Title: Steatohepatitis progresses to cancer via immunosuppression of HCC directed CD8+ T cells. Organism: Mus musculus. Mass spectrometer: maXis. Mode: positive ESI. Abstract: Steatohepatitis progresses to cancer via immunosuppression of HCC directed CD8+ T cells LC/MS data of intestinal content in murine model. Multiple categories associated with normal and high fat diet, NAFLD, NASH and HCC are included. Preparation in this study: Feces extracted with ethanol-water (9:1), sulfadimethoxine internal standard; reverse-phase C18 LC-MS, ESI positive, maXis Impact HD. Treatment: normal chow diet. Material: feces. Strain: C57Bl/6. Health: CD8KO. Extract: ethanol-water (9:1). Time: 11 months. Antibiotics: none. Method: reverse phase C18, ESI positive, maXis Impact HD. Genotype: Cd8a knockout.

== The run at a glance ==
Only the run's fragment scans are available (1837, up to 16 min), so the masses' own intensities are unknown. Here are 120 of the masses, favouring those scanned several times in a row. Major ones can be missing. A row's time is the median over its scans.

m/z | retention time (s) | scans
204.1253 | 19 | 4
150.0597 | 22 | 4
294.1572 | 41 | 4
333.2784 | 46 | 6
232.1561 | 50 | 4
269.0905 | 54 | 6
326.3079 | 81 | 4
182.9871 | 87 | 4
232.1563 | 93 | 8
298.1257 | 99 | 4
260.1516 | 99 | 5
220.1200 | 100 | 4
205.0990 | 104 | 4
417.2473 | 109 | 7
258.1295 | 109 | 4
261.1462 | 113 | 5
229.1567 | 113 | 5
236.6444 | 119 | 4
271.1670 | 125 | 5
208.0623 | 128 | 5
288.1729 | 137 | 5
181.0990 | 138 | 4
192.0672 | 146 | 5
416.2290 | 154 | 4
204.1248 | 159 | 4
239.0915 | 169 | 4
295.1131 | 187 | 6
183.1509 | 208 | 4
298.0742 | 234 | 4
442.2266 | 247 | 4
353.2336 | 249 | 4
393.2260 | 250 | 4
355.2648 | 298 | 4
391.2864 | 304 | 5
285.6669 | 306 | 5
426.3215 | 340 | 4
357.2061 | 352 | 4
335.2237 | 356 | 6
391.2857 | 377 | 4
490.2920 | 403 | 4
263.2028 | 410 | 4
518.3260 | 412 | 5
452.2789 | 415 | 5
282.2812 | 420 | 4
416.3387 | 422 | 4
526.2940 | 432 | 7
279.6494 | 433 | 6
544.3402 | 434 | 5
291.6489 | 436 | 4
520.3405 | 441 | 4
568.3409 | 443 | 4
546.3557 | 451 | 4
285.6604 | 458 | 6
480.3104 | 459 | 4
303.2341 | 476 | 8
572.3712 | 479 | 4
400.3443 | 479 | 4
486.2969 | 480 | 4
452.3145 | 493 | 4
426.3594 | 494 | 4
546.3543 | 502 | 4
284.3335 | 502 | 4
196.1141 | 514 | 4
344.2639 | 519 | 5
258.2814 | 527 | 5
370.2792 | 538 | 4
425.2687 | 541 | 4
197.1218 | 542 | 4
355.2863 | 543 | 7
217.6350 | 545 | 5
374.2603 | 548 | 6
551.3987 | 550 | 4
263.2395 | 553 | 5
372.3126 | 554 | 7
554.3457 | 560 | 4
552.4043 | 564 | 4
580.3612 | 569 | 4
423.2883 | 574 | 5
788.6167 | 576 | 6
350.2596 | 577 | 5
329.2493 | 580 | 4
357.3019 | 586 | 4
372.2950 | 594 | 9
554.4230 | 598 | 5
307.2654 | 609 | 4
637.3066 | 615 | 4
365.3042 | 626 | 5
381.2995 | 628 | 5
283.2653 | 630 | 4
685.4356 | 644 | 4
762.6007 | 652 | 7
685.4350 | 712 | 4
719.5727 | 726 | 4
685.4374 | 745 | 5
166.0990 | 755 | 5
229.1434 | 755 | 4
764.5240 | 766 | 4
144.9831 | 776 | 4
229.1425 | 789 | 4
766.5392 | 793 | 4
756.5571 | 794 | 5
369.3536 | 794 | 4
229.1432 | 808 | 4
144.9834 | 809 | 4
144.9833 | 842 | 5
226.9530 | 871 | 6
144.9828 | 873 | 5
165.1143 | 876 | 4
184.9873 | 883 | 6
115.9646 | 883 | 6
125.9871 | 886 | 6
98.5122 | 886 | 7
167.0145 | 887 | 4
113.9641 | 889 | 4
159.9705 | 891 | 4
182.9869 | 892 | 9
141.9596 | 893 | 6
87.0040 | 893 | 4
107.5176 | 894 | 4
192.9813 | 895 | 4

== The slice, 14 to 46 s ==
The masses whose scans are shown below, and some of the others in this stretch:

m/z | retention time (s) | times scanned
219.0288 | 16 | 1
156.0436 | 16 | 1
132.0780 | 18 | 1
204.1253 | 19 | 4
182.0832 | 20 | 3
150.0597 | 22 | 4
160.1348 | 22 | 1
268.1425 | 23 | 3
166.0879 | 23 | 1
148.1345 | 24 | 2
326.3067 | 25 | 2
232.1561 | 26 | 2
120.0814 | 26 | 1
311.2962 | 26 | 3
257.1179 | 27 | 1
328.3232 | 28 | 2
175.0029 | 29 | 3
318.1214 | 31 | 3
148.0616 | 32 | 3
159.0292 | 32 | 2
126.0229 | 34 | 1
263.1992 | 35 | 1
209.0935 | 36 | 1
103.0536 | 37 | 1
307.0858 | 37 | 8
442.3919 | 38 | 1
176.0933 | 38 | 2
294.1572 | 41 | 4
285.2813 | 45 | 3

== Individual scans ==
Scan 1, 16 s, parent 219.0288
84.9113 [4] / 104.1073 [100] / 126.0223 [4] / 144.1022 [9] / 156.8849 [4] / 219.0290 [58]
Reads as inorganic or metal-containing ion. A better scan would help confirm this. Confidence 0.69.

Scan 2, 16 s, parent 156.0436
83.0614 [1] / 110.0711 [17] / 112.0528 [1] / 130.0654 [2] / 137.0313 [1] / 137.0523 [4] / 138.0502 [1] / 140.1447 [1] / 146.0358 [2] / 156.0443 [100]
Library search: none. No confident formula.

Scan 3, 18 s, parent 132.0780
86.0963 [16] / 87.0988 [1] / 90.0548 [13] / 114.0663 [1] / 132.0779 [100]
Ion formula C4H10N3O2+; adduct and structure open.

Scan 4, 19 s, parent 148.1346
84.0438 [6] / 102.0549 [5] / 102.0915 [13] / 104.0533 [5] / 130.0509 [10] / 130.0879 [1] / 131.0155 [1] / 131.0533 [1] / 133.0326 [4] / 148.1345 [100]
Tentative composition C7H18NO2+. A better scan would help confirm this.

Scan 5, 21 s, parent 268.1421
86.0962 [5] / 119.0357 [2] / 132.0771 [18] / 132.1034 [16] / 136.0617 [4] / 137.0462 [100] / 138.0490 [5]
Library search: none. No confident formula. Fragments with one fitting formula: 86.0962 C5H12N+.

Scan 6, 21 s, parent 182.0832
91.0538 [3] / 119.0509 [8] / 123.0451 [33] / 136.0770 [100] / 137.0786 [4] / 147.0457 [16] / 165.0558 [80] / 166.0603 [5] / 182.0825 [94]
[M+H]+ of C9H11NO3, probably Tyrosine, NC(Cc1ccc(O)cc1)C(=O)O. Confidence 0.90.
Peak assignments:
182.0825: precursor
165.0558: C9H9O3+ loss of NH3
147.0457: C9H7O2+ loss of H2O + NH3
136.0770: C8H10NO+ tyrosine immonium
123.0451: C7H7O2+ loss of C2H5NO
119.0509: C8H7O+ loss of CH5NO2
Candidates for C9H11NO3 [M+H]+, with the chance of each:
0.90 Tyrosine, NC(Cc1ccc(O)cc1)C(=O)O
0.10 something else

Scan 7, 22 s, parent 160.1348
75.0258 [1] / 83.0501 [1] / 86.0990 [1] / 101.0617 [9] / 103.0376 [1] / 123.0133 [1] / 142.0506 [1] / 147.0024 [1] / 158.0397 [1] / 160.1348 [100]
Tentative composition C8H18NO2+. Confidence 0.82.
Peak assignments:
160.1348: precursor
101.0617: C5H9O2+ loss of C3H9N
83.0501: C5H7O+

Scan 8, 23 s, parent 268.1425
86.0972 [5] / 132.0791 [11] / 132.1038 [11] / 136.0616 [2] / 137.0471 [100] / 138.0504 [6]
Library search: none. No confident formula.

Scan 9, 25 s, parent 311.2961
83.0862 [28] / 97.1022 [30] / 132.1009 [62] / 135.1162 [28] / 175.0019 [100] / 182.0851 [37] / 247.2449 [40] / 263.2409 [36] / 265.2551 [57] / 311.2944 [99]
Ion formula C20H39O2+; adduct and structure open.

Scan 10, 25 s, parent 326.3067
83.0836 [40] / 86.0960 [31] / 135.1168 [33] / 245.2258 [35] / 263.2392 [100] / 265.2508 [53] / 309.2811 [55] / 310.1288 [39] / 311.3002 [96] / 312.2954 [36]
Tentative composition C20H40NO2+. Some main peaks are unassigned, so the spectrum may be mixed.

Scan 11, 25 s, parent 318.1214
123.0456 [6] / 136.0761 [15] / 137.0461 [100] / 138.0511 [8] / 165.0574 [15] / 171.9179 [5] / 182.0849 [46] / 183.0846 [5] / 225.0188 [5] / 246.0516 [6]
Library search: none. No confident formula.

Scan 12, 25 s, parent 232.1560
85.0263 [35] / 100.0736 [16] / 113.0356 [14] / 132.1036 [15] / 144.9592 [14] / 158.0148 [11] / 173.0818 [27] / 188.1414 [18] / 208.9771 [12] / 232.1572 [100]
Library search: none. No confident formula. Losses from the precursor: C3H9N to 173.0818.

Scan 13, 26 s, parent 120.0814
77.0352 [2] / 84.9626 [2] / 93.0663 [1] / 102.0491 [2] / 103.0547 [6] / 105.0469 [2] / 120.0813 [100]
Ion formula C8H10N+; adduct and structure open. May be an in-source fragment.

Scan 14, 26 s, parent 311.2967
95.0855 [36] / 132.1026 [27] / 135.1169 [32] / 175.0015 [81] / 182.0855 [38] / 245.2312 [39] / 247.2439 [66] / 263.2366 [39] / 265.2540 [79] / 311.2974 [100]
Ion formula C20H39O2+; adduct and structure open. Confidence 0.91. Likely class: Fatty Acyls.
Peak assignments:
311.2974: precursor
265.2540: C18H33O+ loss of C2H6O
263.2366: C18H31O+
247.2439: C18H31+
135.1169: C10H15+
95.0855: C7H11+

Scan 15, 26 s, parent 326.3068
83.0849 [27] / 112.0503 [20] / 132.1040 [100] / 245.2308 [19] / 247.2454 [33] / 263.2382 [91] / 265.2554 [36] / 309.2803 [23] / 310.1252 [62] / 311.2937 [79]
Tentative composition C20H40NO2+. Confidence 0.86.
Peak assignments:
309.2803: C20H37O2+ loss of NH3
265.2554: C18H33O+ loss of C2H7NO
263.2382: C18H31O+
247.2454: C18H31+
83.0849: C6H11+

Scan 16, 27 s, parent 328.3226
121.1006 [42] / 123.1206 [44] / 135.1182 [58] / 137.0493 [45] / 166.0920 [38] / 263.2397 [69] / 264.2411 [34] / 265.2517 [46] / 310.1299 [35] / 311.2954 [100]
Tentative composition C20H42NO2+. Some main peaks are unassigned, so the spectrum may be mixed.

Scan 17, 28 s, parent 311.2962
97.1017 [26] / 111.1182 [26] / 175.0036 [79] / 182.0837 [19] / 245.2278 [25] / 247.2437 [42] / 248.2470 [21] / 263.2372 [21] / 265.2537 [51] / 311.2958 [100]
Ion formula C20H39O2+; adduct and structure open. Confidence 0.94.
Peak assignments:
311.2958: precursor
265.2537: C18H33O+ loss of C2H6O
263.2372: C18H31O+
247.2437: C18H31+
245.2278: C18H29+
111.1182: C8H15+
97.1017: C7H13+

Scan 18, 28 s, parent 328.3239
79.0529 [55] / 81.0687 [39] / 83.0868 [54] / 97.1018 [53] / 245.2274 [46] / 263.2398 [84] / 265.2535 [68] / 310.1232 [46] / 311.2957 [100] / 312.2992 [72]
Tentative composition C20H42NO2+.

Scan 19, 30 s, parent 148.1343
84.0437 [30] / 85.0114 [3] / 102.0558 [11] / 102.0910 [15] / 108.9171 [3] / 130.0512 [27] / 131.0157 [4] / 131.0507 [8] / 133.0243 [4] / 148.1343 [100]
Ion formula C7H18NO2+; adduct and structure open. A better scan would help confirm this.

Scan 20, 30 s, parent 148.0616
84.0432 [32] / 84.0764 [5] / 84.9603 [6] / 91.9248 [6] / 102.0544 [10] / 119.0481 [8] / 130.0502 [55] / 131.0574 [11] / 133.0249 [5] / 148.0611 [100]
Likely formula C5H9NO4 ([M+H]+, ion C5H10NO4+). Confidence 0.89.
Peak assignments:
148.0611: precursor
130.0502: C5H8NO3+ loss of H2O
102.0544: C4H8NO2+ loss of CH2O2
84.0432: C4H6NO+ loss of CH2O2 + H2O
Candidates for C5H9NO4 [M+H]+, with the chance of each:
0.33 glutamic acid, NC(CCC(=O)O)C(=O)O
0.08 4-Hydroxyglutamate semialdehyde, NC(CC(O)C=O)C(=O)O
0.59 something else

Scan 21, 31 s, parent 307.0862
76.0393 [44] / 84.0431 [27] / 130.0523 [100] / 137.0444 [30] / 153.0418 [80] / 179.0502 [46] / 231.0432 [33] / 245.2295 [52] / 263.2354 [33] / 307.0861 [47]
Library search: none. No confident formula. Fragments with one fitting formula: 76.0393 C2H6NO2+.

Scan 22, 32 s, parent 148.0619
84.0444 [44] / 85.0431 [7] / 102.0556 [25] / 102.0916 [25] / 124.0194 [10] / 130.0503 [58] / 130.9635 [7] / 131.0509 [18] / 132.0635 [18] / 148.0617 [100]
Likely formula C5H9NO4 ([M+H]+, ion C5H10NO4+). A better scan would help confirm this. Confidence 0.83.
Peak assignments:
148.0617: precursor
130.0503: C5H8NO3+ loss of H2O
102.0556: C4H8NO2+ loss of CH2O2
84.0444: C4H6NO+ loss of CH2O2 + H2O
Candidates for C5H9NO4 [M+H]+, with the chance of each:
0.30 glutamic acid, NC(CCC(=O)O)C(=O)O
0.08 4-Hydroxyglutamate semialdehyde, NC(CC(O)C=O)C(=O)O
0.62 something else

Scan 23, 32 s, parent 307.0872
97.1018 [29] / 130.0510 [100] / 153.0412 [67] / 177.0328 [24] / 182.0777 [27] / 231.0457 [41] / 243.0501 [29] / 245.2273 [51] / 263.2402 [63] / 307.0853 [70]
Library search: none. No confident formula. Fragments with one fitting formula: 97.1018 C7H13+.

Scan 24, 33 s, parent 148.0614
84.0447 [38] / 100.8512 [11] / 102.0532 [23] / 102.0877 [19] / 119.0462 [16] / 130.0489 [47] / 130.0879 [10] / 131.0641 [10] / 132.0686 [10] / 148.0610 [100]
Ion formula C5H10NO4+; adduct and structure open. A better scan would help confirm this.

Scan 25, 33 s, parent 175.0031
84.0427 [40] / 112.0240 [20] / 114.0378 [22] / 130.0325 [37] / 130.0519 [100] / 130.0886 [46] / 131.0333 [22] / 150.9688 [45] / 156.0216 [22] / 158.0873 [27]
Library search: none. No confident formula.

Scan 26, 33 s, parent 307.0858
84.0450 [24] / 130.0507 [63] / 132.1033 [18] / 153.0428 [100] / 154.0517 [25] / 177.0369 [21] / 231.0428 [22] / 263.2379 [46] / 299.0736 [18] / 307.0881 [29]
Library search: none. No confident formula.

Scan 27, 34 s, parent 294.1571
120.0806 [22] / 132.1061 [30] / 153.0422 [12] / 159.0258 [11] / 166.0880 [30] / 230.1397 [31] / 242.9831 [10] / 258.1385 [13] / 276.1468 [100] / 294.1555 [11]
Likely formula C12H23NO7 ([M+H]+, ion C12H24NO7+). A better scan would help confirm this. Confidence 0.74.
Peak assignments:
294.1555: precursor
276.1468: C12H22NO6+ loss of H2O
230.1397: C11H20NO4+ loss of CH2O2 + H2O
166.0880: C9H12NO2+
120.0806: C8H10N+

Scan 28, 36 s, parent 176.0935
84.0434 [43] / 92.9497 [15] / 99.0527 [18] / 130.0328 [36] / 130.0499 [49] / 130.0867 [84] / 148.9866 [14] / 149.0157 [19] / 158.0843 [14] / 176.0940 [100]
Likely formula C7H13NO4 ([M+H]+, ion C7H14NO4+).

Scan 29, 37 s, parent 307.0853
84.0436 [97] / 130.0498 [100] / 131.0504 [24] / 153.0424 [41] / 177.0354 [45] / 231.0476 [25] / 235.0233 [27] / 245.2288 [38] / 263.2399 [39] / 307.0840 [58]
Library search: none. No confident formula.

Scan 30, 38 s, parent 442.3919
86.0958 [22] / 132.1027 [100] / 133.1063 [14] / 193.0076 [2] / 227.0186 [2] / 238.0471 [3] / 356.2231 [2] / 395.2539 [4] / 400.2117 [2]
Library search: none. Formula candidates: C26H52NO4+ 0.62. If right, neutral C26H51NO4, [M+H]+. Assuming C26H52NO4+: assigned product ions: 132.1027 C6H14NO2+, 86.0958 C5H12N+.

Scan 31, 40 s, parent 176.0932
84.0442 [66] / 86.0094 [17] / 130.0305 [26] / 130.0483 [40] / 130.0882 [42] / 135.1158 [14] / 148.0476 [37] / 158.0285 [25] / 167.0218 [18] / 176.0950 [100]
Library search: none. No confident formula. Losses from the precursor: CH2O2 to 130.0882.

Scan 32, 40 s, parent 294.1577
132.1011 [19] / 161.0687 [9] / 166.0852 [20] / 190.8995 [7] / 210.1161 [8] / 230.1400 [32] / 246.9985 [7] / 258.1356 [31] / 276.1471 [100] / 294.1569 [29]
Tentative composition C12H24NO7+. Confidence 0.53.
Peak assignments:
294.1569: precursor
276.1471: C12H22NO6+ loss of H2O
258.1356: C12H20NO5+ loss of 2 H2O
230.1400: C11H20NO4+ loss of CH2O2 + H2O
132.1011: C6H14NO2+ loss of C6H10O5

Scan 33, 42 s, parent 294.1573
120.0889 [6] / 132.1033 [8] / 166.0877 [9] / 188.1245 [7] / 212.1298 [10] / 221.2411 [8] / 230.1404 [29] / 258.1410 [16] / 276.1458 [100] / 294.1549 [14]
Likely formula C12H23NO7 ([M+H]+, ion C12H24NO7+). Confidence 0.72.
Peak assignments:
294.1549: precursor
276.1458: C12H22NO6+ loss of H2O
230.1404: C11H20NO4+ loss of CH2O2 + H2O
212.1298: C11H18NO3+
166.0877: C9H12NO2+
132.1033: C6H14NO2+ loss of C6H10O5

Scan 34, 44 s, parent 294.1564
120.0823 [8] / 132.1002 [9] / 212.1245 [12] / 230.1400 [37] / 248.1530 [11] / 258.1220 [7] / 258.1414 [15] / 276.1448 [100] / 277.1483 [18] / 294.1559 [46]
Likely formula C12H23NO7 ([M+H]+, ion C12H24NO7+). Confidence 0.76.
Peak assignments:
294.1559: precursor
276.1448: C12H22NO6+ loss of H2O
248.1530: C11H22NO5+ loss of CH2O2
230.1400: C11H20NO4+ loss of CH2O2 + H2O
120.0823: C8H10N+

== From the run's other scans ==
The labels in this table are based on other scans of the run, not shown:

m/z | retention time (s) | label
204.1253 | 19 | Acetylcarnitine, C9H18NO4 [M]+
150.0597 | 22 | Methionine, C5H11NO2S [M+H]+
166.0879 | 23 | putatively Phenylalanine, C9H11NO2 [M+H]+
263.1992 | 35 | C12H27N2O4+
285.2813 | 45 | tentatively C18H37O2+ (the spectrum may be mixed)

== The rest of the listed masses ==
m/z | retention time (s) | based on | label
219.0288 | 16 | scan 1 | probably an inorganic or metal-containing ion
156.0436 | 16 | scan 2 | not assigned
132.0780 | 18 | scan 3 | probably C4H10N3O2+
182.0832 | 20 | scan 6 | likely Tyrosine, C9H11NO3 [M+H]+
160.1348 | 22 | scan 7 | tentatively C8H18NO2+
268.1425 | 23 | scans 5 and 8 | not assigned
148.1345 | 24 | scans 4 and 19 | tentatively C7H18NO2+
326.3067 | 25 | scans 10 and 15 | tentatively C20H40NO2+ (the spectrum may be mixed)
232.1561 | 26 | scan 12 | not assigned
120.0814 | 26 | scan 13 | probably C8H10N+
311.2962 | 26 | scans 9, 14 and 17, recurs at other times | probably C20H39O2+ (perhaps background, or a peak's tail)
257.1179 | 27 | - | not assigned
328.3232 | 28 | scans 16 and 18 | tentatively C20H42NO2+ (the spectrum may be mixed)
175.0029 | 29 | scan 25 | not assigned
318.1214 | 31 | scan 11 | not assigned
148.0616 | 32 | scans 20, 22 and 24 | probably C5H9NO4 [M+H]+
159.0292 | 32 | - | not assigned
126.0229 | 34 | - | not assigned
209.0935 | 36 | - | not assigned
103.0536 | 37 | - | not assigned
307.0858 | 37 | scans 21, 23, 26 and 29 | not assigned
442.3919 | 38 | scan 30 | not assigned
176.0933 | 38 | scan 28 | probably C7H13NO4 [M+H]+
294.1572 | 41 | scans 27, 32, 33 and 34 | probably C12H23NO7 [M+H]+